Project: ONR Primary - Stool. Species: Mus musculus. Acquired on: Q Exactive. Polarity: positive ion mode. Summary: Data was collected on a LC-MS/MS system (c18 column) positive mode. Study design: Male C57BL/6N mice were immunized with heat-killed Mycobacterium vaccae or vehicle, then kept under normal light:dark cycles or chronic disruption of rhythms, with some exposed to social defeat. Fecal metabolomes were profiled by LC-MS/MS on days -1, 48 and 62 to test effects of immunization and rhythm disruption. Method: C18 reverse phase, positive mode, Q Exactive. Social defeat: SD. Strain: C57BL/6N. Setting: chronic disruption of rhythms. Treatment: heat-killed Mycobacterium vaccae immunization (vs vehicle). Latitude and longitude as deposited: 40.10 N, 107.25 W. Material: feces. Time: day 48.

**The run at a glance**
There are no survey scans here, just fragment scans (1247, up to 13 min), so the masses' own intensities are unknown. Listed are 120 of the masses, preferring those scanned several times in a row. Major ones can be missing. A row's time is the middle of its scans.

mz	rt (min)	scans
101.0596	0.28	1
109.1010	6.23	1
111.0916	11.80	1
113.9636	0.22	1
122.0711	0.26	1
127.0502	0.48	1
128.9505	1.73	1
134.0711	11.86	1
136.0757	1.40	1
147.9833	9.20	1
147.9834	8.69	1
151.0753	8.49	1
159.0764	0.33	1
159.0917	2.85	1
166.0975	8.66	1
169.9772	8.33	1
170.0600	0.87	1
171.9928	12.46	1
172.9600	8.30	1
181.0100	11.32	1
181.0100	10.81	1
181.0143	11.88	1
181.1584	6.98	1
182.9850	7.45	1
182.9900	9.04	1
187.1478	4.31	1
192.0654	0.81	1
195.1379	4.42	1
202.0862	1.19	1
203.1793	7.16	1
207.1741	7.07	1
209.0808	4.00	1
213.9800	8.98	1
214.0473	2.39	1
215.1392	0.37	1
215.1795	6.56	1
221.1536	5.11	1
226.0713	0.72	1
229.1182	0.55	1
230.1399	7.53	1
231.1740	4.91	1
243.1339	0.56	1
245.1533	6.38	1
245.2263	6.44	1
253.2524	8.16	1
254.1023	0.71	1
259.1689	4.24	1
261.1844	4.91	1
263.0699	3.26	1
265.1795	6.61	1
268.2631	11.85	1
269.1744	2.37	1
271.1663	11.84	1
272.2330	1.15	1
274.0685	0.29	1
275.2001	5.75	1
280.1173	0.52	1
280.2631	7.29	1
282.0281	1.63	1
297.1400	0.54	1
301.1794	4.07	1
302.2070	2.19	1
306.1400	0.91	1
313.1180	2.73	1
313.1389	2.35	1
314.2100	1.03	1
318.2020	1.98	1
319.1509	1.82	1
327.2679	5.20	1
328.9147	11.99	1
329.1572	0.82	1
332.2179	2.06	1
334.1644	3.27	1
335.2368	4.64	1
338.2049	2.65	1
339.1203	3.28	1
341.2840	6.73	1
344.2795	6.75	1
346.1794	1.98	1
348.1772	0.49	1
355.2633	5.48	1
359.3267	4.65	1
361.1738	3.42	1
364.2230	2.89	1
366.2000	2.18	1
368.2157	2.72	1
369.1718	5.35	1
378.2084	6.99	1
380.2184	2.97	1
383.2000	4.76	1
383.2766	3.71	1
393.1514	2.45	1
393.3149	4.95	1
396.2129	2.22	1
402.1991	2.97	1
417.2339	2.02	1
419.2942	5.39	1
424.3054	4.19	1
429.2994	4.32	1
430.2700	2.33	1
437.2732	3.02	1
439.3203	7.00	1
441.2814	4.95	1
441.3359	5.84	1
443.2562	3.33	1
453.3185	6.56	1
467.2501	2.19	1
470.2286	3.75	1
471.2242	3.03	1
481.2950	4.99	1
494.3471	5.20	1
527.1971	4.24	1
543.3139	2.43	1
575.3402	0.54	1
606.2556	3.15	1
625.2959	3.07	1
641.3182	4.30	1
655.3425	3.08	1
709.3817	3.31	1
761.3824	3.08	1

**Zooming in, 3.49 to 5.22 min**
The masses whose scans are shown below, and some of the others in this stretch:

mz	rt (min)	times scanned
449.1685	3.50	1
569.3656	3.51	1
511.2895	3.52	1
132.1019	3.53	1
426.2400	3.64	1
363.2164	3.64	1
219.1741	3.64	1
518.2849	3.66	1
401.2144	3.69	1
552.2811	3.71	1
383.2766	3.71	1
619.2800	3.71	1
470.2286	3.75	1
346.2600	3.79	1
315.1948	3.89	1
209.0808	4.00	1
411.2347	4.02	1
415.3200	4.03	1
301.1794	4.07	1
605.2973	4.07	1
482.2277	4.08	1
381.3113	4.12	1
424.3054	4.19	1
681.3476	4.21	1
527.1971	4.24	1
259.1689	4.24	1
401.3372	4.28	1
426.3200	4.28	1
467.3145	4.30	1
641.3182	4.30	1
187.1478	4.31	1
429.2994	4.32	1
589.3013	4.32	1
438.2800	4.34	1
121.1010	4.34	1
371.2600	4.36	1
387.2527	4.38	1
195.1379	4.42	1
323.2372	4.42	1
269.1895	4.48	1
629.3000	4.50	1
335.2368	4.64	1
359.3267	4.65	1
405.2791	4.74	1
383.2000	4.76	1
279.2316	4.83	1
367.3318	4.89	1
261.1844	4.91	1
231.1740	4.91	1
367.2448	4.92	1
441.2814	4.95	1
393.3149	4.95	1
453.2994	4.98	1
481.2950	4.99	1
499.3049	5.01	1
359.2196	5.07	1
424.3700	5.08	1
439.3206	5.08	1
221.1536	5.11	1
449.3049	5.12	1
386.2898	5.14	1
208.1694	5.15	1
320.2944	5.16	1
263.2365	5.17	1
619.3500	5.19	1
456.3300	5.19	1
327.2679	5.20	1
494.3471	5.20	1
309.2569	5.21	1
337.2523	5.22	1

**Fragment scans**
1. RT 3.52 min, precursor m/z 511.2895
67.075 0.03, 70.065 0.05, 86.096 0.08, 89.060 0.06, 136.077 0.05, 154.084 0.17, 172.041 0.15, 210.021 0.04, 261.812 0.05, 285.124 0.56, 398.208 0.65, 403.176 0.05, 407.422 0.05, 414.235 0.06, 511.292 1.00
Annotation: Fragments with one fitting formula: 89.060 C4H9O2+, 86.096 C5H12N+, 70.065 C4H8N+. Formula: undetermined. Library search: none.

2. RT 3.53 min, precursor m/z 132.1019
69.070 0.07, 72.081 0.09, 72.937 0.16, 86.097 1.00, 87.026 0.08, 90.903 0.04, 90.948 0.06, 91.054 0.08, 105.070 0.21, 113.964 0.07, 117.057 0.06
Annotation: Likely formula C6H13NO2 ([M+H]+, ion C6H14NO2+). This scan alone may not settle the call. Confidence 0.82.
Peak formulas, by exact mass:
  86.097 C5H12N+ loss of CH2O2
  72.081 C4H10N+ loss of C2H4O2
  69.070 C5H9+ loss of CH5NO2
Candidates for C6H13NO2 [M+H]+, with the chance of each:
  Leucine, CC(C)CC(N)C(=O)O (0.13)
  Isoleucine, CCC(C)C(N)C(=O)O (0.05)
  other (0.82)

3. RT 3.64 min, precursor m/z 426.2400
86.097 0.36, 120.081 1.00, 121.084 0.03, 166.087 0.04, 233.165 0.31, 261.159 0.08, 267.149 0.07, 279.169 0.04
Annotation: Likely formula C24H31N3O4 ([M+H]+, ion C24H32N3O4+). Confidence 1.00.
Peak formulas, by exact mass:
  267.149 C17H19N2O+
  261.159 C15H21N2O2+
  233.165 C14H21N2O+
  120.081 C8H10N+
  86.097 C5H12N+
Candidates for C24H31N3O4 [M+H]+, with the chance of each:
  Phe-Leu-Phe, CC(C)CC(NC(=O)C(N)Cc1ccccc1)C(=O)NC(Cc1ccccc1)C(=O)O (0.25)
  Leu-Phe-Phe, CC(C)CC(N)C(=O)NC(Cc1ccccc1)C(=O)NC(Cc1ccccc1)C(=O)O (0.14)
  Phe-Phe-Leu, CC(C)CC(NC(=O)C(Cc1ccccc1)NC(=O)C(N)Cc1ccccc1)C(=O)O (0.04)
  Phe-Ile-Phe, CCC(C)C(NC(=O)C(N)Cc1ccccc1)C(=O)NC(Cc1ccccc1)C(=O)O (0.03)
  other (0.54)

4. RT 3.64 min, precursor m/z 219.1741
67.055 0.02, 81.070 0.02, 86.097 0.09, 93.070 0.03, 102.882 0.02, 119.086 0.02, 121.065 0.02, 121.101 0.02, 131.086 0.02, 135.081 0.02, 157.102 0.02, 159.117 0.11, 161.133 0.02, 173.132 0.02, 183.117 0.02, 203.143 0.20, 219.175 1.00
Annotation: Losses from the precursor: C2H6O to 173.132. Fragments with one fitting formula: 173.132 C13H17+, 159.117 C12H15+, 135.081 C9H11O+, 131.086 C10H11+, 121.101 C9H13+, 121.065 C8H9O+, 119.086 C9H11+, 93.070 C7H9+, 81.070 C6H9+, 67.055 C5H7+. Formula: undetermined. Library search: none.

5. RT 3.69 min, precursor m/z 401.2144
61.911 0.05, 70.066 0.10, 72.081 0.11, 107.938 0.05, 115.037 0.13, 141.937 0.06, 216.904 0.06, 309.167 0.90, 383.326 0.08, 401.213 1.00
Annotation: Fragments with one fitting formula: 72.081 C4H10N+, 70.066 C4H8N+. Formula: undetermined. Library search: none.

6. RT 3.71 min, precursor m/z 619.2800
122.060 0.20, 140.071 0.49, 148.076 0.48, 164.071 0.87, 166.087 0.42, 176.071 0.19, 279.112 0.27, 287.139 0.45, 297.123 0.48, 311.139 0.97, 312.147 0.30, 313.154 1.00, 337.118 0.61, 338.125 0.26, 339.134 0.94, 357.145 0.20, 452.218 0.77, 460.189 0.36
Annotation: Fragments with one fitting formula: 166.087 C9H12NO2+, 140.071 C7H10NO2+, 122.060 C7H8NO+. Tentative formulas, best first: C38H39N2O6+, score 0.27. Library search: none.

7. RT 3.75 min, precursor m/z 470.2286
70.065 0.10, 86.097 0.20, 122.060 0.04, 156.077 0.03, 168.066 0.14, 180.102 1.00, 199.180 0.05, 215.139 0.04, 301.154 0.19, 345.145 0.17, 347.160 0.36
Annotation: Fragments with one fitting formula: 168.066 C8H10NO3+, 86.097 C5H12N+, 70.065 C4H8N+. Tentative formulas, best first: C25H32N3O6+, score 0.48. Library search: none.

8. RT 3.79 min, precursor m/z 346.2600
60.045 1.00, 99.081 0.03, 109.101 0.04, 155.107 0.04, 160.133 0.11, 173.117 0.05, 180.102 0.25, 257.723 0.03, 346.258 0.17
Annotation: Fragments with one fitting formula: 160.133 C8H18NO2+, 60.045 C2H6NO+. Formula: undetermined. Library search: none.

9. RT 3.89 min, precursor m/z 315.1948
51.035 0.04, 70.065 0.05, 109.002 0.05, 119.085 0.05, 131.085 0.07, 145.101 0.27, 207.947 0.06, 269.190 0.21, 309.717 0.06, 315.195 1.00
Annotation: Losses from the precursor: CH2O2 to 269.190. Fragments with one fitting formula: 145.101 C11H13+, 131.085 C10H11+, 70.065 C4H8N+. Formula: undetermined. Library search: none.

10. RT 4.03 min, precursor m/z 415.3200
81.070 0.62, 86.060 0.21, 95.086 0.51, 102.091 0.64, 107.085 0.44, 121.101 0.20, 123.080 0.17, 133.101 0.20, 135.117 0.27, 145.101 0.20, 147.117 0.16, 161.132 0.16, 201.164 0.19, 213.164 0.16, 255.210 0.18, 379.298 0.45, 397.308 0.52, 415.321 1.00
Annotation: Fragments with one fitting formula: 161.132 C12H17+, 147.117 C11H15+, 145.101 C11H13+, 135.117 C10H15+, 133.101 C10H13+, 123.080 C8H11O+, 121.101 C9H13+, 107.085 C8H11+, 102.091 C5H12NO+, 95.086 C7H11+, 86.060 C4H8NO+, 81.070 C6H9+. Formula: undetermined. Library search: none.

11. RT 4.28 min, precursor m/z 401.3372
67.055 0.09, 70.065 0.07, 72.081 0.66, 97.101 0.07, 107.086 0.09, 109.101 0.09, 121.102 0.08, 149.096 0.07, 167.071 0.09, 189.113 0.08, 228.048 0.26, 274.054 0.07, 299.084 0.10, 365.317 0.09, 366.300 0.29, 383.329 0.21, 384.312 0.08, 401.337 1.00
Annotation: Likely formula C22H44N2O4 ([M+H]+, ion C22H45N2O4+). Confidence 0.76.
Peak formulas, by exact mass:
  401.337 C22H45N2O4+ precursor
  366.300 C22H40NO3+ loss of H2O + NH3
  365.317 C22H41N2O2+ loss of 2 H2O
  189.113 C9H17O4+
  167.071 C9H11O3+
  149.096 C10H13O+
  121.102 C9H13+
  109.101 C8H13+
  107.086 C8H11+
  97.101 C7H13+
  72.081 C4H10N+
  70.065 C4H8N+
  67.055 C5H7+

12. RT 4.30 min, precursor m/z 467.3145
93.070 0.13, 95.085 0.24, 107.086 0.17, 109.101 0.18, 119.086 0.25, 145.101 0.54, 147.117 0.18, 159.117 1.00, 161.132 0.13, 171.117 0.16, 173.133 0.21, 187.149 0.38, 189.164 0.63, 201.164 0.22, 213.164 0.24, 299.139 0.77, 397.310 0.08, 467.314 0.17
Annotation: Best ion formula, uncertain: C30H43O4+. Confidence 0.74.
Peak formulas, by exact mass:
  467.314 C30H43O4+ precursor
  397.310 C27H41O2+ loss of C3H2O2
  213.164 C16H21+
  201.164 C15H21+
  189.164 C14H21+
  187.149 C14H19+
  173.133 C13H17+
  171.117 C13H15+
  161.132 C12H17+
  159.117 C12H15+
  147.117 C11H15+
  145.101 C11H13+
  119.086 C9H11+
  109.101 C8H13+
  107.086 C8H11+
  95.085 C7H11+
  93.070 C7H9+

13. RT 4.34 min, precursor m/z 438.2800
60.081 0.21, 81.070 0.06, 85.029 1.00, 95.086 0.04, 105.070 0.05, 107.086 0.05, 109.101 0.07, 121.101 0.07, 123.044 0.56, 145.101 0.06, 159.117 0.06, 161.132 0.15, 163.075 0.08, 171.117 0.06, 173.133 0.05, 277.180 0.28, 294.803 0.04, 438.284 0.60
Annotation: Fragments with one fitting formula: 171.117 C13H15+, 161.132 C12H17+, 159.117 C12H15+, 145.101 C11H13+, 123.044 C7H7O2+, 121.101 C9H13+, 109.101 C8H13+, 107.086 C8H11+, 105.070 C8H9+, 85.029 C4H5O2+, 81.070 C6H9+, 60.081 C3H10N+. Formula: undetermined. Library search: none.

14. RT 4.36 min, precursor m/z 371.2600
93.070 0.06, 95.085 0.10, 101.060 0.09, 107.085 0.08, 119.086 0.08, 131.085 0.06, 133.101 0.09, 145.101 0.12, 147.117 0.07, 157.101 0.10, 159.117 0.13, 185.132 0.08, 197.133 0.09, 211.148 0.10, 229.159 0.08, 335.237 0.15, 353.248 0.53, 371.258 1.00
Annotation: Fragments with one fitting formula: 159.117 C12H15+, 157.101 C12H13+, 147.117 C11H15+, 145.101 C11H13+, 133.101 C10H13+, 131.085 C10H11+, 119.086 C9H11+, 107.085 C8H11+, 101.060 C5H9O2+, 95.085 C7H11+, 93.070 C7H9+. Formula: undetermined. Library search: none.

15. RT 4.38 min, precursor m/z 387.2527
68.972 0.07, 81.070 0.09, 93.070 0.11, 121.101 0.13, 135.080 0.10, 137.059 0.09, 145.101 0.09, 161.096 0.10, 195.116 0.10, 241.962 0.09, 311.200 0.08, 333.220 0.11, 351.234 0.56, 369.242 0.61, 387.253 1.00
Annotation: Likely formula C24H34O4 ([M+H]+, ion C24H35O4+). Confidence 0.71. Class: Steroids and steroid derivatives.
Peak formulas, by exact mass:
  387.253 C24H35O4+ precursor
  369.242 C24H33O3+ loss of H2O
  311.200 C21H27O2+ loss of C3H8O2
  195.116 C15H15+
  161.096 C11H13O+
  145.101 C11H13+
  137.059 C8H9O2+
  135.080 C9H11O+
  121.101 C9H13+
  93.070 C7H9+
  81.070 C6H9+
Candidates, with the chance of each:
  12alpha-hydroxy-3-oxochola-4,6-dien-24-oate, CC(CCC(=O)O)C1CCC2C3C=CC4=CC(=O)CCC4(C)C3CC(O)C12C as [M+H]+ (0.22)
  1,7-Dioxo-5beta-chol-2-en-24-oic acid, CC(CCC(=O)O)C1CCC2C3C(=O)CC4CC=CC(=O)C4(C)C3CCC12C as [M+H]+ (0.08)
  3alpha,12alpha-Dihydroxy-6-oxo-5beta-chol-7-en-24-oic Acid, CC(CCC(=O)O)C1CCC2C3=CC(=O)C4CC(O)CCC4(C)C3CC(O)C21C as [M+H-H2O]+ (0.05)
  CC(CCC(=O)O)C1CCC2C3C(O)CC4=CC(=O)CCC4(C)C3C=CC12C as [M+H]+ (in silico) (0.05)
  other (0.60)

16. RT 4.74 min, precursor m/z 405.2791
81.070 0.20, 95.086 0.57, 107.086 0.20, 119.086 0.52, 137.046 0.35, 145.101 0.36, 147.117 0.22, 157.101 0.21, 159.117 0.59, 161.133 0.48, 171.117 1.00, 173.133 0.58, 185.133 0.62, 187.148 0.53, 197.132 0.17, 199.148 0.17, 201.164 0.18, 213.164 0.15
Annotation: Tentative formulas, best first: C28H37O2+, score 0.67. Under C28H37O2+: fragments: 213.164 C16H21+, 201.164 C15H21+, 199.148 C15H19+, 197.132 C15H17+, 187.148 C14H19+, 185.133 C14H17+, 173.133 C13H17+, 171.117 C13H15+, 161.133 C12H17+, 159.117 C12H15+, 157.101 C12H13+, 147.117 C11H15+, 145.101 C11H13+, 119.086 C9H11+, 107.086 C8H11+, 95.086 C7H11+, 81.070 C6H9+. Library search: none. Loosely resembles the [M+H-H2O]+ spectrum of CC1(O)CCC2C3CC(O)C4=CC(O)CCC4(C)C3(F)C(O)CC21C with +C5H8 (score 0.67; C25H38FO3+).

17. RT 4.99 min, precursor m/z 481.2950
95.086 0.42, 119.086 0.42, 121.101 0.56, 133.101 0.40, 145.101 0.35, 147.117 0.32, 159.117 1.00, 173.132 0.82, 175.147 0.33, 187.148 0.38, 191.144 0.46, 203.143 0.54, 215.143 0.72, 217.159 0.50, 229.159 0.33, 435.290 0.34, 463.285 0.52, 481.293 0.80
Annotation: The ion is C30H41O5+. This ion alone may not settle the call. Confidence 0.94.
Peak formulas, by exact mass:
  481.293 C30H41O5+ precursor
  463.285 C30H39O4+ loss of H2O
  435.290 C29H39O3+ loss of CH2O2
  229.159 C16H21O+
  217.159 C15H21O+
  215.143 C15H19O+
  203.143 C14H19O+
  191.144 C13H19O+
  187.148 C14H19+
  175.147 C13H19+
  173.132 C13H17+
  159.117 C12H15+
  147.117 C11H15+
  145.101 C11H13+
  133.101 C10H13+
  121.101 C9H13+
  119.086 C9H11+
  95.086 C7H11+

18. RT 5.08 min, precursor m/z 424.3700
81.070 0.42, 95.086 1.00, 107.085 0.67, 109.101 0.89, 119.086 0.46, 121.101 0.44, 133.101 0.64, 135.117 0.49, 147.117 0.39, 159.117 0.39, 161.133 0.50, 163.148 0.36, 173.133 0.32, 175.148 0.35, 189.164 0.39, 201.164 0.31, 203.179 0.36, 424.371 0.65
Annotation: Fragments with one fitting formula: 173.133 C13H17+, 163.148 C12H19+, 161.133 C12H17+, 159.117 C12H15+, 147.117 C11H15+, 133.101 C10H13+, 121.101 C9H13+, 119.086 C9H11+, 109.101 C8H13+, 107.085 C8H11+, 95.086 C7H11+, 81.070 C6H9+. Formula: undetermined. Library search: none.

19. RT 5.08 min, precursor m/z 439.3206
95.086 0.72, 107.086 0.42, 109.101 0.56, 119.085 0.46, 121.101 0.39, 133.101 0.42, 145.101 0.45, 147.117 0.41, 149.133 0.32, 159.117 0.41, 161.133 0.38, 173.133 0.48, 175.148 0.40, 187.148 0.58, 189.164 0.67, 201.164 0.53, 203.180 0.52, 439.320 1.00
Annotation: The ion is C29H43O3+. Confidence 1.00.
Peak formulas, by exact mass:
  439.320 C29H43O3+ precursor
  203.180 C15H23+
  201.164 C15H21+
  189.164 C14H21+
  187.148 C14H19+
  175.148 C13H19+
  173.133 C13H17+
  161.133 C12H17+
  159.117 C12H15+
  149.133 C11H17+
  147.117 C11H15+
  145.101 C11H13+
  133.101 C10H13+
  121.101 C9H13+
  119.085 C9H11+
  109.101 C8H13+
  107.086 C8H11+
  95.086 C7H11+

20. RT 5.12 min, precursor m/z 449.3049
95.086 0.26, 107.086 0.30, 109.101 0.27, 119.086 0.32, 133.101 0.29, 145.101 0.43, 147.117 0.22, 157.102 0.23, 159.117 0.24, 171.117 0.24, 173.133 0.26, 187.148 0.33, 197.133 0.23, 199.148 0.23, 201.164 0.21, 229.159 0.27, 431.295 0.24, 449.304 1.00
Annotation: The ion is C30H41O3+. Confidence 1.00.
Peak formulas, by exact mass:
  449.304 C30H41O3+ precursor
  431.295 C30H39O2+ loss of H2O
  229.159 C16H21O+
  201.164 C15H21+
  199.148 C15H19+
  197.133 C15H17+
  187.148 C14H19+
  173.133 C13H17+
  171.117 C13H15+
  159.117 C12H15+
  157.102 C12H13+
  147.117 C11H15+
  145.101 C11H13+
  133.101 C10H13+
  119.086 C9H11+
  109.101 C8H13+
  107.086 C8H11+
  95.086 C7H11+

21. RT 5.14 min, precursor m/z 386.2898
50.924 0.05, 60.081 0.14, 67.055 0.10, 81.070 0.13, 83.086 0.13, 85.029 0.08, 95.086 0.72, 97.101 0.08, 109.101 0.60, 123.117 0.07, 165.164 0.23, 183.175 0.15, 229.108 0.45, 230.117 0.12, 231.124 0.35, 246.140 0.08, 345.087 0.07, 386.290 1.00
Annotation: The ion is C21H40NO5+. Confidence 1.00.
Peak formulas, by exact mass:
  386.290 C21H40NO5+ precursor
  229.108 C11H17O5+
  183.175 C12H23O+
  165.164 C12H21+
  123.117 C9H15+
  109.101 C8H13+
  97.101 C7H13+
  95.086 C7H11+
  85.029 C4H5O2+
  83.086 C6H11+
  81.070 C6H9+
  67.055 C5H7+
  60.081 C3H10N+

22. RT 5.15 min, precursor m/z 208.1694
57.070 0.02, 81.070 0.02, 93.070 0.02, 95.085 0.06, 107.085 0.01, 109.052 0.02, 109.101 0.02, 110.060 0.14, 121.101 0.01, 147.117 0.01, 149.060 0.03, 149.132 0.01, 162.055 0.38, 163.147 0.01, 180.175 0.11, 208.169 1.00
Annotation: Likely formula C13H21NO ([M+H]+, ion C13H22NO+).

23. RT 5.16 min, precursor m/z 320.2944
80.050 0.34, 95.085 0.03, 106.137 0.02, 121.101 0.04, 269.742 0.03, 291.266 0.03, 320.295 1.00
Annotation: The ion is C21H38NO+. Confidence 0.92.
Peak formulas, by exact mass:
  320.295 C21H38NO+ precursor
  121.101 C9H13+
  95.085 C7H11+
  80.050 C5H6N+

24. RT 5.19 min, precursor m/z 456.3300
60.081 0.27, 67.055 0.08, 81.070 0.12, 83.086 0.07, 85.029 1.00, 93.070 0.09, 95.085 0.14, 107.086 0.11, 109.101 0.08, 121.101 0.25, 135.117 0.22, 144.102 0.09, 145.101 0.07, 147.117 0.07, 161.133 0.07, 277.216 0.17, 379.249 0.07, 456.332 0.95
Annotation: acylcarnitine; CAR 18:2;O2; C25H45NO6; [M+H]+. Only the carbons, unsaturation and extra oxygens of the chain are known.
Peak formulas, by exact mass:
  456.332 C25H46NO6+ precursor
  379.249 C22H35O5+
  277.216 C18H29O2+
  161.133 C12H17+
  147.117 C11H15+
  145.101 C11H13+
  144.102 C7H14NO2+
  135.117 C10H15+
  121.101 C9H13+
  109.101 C8H13+
  107.086 C8H11+
  95.085 C7H11+
  93.070 C7H9+
  85.029 C4H5O2+
  83.086 C6H11+
  81.070 C6H9+
  67.055 C5H7+
  60.081 C3H10N+

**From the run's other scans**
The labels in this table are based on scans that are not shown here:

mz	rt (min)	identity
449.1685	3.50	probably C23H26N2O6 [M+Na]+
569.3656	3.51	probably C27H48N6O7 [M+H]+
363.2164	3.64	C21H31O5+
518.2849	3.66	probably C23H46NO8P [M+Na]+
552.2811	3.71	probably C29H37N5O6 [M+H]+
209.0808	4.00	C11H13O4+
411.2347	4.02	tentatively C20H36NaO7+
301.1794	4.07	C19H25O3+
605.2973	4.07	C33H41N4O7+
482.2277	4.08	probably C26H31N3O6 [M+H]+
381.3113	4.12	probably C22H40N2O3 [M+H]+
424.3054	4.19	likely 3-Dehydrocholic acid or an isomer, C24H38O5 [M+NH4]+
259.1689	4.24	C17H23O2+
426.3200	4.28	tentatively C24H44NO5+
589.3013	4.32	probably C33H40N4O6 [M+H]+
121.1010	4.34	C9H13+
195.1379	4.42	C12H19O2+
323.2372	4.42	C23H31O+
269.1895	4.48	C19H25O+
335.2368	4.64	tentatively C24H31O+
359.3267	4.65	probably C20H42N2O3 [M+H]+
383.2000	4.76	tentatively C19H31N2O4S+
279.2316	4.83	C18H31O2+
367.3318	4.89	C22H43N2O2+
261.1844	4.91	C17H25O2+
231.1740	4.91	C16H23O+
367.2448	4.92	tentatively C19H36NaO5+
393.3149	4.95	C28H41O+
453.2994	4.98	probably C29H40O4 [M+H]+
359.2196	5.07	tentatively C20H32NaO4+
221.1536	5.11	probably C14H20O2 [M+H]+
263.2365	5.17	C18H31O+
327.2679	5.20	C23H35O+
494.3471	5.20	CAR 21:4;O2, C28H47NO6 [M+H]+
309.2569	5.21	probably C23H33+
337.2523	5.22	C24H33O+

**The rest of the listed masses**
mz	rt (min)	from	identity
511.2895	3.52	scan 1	not assigned
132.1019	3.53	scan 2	probably C6H13NO2 [M+H]+
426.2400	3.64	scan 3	probably C24H31N3O4 [M+H]+
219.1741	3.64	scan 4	not assigned
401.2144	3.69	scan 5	not assigned
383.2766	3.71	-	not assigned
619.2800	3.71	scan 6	not assigned
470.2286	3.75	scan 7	not assigned
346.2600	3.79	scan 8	not assigned
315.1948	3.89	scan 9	not assigned
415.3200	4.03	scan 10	not assigned
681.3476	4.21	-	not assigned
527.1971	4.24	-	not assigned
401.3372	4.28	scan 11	probably C22H44N2O4 [M+H]+
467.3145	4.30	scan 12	tentatively C30H43O4+
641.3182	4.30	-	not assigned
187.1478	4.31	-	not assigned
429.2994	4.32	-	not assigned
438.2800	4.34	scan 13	not assigned
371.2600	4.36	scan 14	not assigned
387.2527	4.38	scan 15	probably C24H34O4 [M+H]+
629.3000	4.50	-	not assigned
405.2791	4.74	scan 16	not assigned
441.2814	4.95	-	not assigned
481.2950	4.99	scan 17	probably C30H41O5+
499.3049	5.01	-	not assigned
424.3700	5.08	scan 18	not assigned
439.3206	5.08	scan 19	C29H43O3+
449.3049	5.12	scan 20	C30H41O3+
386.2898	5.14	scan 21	C21H40NO5+
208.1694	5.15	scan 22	probably C13H21NO [M+H]+
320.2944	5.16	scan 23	C21H38NO+
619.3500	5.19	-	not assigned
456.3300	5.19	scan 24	CAR 18:2;O2, C25H45NO6 [M+H]+